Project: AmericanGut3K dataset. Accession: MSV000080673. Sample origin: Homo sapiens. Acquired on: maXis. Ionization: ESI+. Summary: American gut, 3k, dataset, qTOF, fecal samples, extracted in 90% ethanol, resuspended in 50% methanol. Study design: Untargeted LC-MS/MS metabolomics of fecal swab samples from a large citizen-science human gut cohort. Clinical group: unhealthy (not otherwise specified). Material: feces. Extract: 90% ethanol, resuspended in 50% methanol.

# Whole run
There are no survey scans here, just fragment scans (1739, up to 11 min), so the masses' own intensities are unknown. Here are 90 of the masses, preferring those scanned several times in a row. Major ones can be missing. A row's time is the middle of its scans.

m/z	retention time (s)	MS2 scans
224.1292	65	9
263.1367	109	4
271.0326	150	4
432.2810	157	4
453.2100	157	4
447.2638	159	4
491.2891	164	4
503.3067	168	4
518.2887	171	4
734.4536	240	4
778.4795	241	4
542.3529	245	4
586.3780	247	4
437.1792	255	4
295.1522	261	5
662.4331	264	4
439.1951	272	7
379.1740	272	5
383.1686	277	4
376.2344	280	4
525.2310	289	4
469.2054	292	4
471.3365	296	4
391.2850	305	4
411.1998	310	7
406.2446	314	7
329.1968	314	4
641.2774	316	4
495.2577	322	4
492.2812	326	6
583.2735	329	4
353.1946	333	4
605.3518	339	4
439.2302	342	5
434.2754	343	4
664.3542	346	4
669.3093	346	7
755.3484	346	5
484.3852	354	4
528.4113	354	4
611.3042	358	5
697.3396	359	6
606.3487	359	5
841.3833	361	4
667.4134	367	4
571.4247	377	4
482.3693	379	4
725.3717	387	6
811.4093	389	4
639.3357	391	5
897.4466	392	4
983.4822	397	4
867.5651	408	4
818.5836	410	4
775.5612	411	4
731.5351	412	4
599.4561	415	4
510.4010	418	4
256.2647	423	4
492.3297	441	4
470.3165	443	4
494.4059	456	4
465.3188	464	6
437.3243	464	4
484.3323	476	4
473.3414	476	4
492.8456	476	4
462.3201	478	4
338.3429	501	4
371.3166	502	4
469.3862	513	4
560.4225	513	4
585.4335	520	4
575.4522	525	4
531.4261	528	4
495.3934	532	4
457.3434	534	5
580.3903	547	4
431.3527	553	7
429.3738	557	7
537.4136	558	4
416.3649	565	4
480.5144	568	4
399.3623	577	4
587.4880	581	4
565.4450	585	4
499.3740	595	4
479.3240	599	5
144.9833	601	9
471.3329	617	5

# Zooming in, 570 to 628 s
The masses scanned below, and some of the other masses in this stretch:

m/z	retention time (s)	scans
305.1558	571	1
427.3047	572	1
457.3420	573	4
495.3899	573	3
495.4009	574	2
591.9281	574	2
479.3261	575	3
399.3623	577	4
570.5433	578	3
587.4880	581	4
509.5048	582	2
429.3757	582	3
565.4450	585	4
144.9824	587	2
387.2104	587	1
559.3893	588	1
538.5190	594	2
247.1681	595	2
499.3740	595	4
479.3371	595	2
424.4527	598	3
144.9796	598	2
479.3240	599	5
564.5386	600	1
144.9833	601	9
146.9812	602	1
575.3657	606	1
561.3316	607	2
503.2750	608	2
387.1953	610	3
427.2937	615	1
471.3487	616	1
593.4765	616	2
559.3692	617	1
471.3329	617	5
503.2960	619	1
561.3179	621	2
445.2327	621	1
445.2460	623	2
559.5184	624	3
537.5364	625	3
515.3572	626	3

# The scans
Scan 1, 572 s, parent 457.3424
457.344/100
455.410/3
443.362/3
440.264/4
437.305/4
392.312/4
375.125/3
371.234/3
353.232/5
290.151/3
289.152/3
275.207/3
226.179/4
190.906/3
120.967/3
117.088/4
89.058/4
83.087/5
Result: Best ion formula, uncertain: C28H45N2O3+. A better scan would help confirm this.

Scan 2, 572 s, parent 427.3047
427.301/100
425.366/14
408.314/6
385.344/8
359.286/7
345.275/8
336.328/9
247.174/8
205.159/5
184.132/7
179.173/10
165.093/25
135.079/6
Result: Best ion formula, uncertain: C22H44NaO6+. A better scan would help confirm this.

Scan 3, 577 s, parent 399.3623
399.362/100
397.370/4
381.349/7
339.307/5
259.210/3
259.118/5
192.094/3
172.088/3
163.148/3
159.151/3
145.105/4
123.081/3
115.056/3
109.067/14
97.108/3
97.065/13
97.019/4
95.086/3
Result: Ion C28H47O+, likely [M+H]+ of C28H46O; structure open.

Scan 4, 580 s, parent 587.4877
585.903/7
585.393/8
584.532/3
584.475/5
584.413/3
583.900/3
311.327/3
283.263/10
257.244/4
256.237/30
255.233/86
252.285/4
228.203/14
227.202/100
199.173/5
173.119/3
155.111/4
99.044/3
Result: Best ion formula, uncertain: C34H67O7+. A better scan would help confirm this.

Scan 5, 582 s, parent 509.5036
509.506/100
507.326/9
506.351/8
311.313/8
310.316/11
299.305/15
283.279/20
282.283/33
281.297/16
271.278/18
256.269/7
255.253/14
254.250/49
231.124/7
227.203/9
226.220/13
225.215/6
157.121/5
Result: Best ion formula, uncertain: C32H65N2O2+. A better scan would help confirm this.

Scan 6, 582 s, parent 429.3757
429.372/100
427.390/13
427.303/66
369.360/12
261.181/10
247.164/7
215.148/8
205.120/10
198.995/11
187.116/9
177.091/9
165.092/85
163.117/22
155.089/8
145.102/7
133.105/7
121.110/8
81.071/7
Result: The ion is C29H49O2+. A better scan would help confirm this.

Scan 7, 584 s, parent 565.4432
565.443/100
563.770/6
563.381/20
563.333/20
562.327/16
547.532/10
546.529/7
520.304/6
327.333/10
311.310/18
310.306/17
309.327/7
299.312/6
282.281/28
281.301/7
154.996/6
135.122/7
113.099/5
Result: Best ion formula, uncertain: C32H62NaO6+. Another ion of the same compound would help confirm this.

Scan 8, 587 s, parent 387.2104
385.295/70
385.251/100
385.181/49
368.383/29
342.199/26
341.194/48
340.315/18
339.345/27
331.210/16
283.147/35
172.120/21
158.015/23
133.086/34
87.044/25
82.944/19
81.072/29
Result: Fragments with one fitting formula: 87.044 C4H7O2+.

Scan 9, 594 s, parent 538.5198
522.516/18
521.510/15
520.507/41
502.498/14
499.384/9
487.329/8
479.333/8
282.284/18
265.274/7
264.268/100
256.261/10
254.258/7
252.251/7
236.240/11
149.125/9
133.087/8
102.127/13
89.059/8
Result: Ion C34H68NO3+, likely [M+H]+ of C34H67NO3; structure open. Likely class: Sphingolipids.
Assigned peaks:
- 102.127: C6H16N+
- 256.261: C16H34NO+
- 264.268: C18H34N+
- 502.498: C34H64NO+ loss of 2 H2O
- 520.507: C34H66NO2+ loss of H2O

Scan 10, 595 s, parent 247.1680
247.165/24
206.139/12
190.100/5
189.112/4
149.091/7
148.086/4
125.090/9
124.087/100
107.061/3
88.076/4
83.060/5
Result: Best ion formula, uncertain: C12H19N6+. A better scan would help confirm this.
Assigned peaks:
- 83.060: C4H7N2+
- 124.087: C6H10N3+
- 206.139: C10H16N5+ loss of C2H3N
- 247.165: C12H19N6+ precursor

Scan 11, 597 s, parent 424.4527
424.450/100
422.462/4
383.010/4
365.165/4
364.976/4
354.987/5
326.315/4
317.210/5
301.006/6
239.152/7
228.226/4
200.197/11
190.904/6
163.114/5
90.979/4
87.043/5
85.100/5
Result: Best ion formula, uncertain: C28H58NO+. A better scan would help confirm this.

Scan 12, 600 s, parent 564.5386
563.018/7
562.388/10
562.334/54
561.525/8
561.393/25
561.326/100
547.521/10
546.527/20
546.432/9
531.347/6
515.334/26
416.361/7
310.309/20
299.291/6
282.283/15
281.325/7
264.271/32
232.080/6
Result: Best ion formula, uncertain: C36H70NO3+. A better scan would help confirm this. Much of the strong signal is not assigned to this ion.

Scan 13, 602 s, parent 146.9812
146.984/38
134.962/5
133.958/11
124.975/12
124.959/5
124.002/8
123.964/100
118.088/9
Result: Likely inorganic or metal-containing ion.

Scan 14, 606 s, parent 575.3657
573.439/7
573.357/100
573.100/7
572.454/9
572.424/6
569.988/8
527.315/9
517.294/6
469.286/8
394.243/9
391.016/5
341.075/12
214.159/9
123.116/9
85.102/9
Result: Fragments with one fitting formula: 123.116 C9H15+, 85.102 C6H13+.

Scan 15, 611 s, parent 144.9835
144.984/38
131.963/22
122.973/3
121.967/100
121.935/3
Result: Best ion formula, uncertain: C5H2N2NaS+. A better scan would help confirm this. Much of the strong signal is not assigned to this ion.

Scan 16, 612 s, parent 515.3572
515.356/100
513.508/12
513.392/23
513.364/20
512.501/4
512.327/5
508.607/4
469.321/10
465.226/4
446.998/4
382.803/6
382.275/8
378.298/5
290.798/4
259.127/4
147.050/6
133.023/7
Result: Best ion formula, uncertain: C28H51O8+. A better scan would help confirm this.

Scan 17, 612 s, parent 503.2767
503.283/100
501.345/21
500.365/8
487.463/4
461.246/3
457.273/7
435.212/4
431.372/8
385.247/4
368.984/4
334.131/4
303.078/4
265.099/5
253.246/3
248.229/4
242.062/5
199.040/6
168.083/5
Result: Precursor loses CH2O2 to 457.273, C5H8 to 435.212.

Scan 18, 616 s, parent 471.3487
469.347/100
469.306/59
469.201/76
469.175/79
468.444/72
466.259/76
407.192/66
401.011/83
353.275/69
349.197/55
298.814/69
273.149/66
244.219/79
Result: Best ion formula, uncertain: C30H47O4+. A better scan would help confirm this.

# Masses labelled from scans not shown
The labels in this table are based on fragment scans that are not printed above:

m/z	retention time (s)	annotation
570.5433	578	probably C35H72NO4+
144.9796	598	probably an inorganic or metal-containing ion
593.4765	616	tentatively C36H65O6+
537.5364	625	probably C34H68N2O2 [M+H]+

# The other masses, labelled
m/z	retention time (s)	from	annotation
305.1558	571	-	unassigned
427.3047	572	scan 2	tentatively C22H44NaO6+
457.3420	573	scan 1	tentatively C28H45N2O3+
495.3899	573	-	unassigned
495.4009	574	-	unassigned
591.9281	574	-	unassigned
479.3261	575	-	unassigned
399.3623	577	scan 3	probably C28H46O [M+H]+
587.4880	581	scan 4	tentatively C34H67O7+
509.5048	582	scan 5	tentatively C32H65N2O2+
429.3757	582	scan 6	probably C29H49O2+
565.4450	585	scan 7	tentatively C32H62NaO6+
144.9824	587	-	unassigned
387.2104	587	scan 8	unassigned
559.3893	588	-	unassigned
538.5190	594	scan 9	probably C34H67NO3 [M+H]+
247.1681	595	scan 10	tentatively C12H19N6+
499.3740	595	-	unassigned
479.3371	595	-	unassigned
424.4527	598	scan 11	tentatively C28H58NO+
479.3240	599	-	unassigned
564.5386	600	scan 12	tentatively C36H70NO3+ (the spectrum may be mixed)
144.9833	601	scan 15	tentatively C5H2N2NaS+ (the spectrum may be mixed)
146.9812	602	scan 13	probably an inorganic or metal-containing ion
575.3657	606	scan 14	unassigned
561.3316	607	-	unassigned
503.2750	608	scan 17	unassigned
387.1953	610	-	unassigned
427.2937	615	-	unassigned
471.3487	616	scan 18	tentatively C30H47O4+
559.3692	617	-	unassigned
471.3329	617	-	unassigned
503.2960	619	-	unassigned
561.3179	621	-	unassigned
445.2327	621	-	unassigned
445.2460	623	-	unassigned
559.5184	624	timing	probably [M+Na]+ of the molecule that gives 537.5364 (C34H68N2O2)
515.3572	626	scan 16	tentatively C28H51O8+

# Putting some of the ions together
- At 625 s, 2 masses probably come from one molecule, C34H68N2O2: 537.5364 [M+H]+ and 559.5184 [M+Na]+.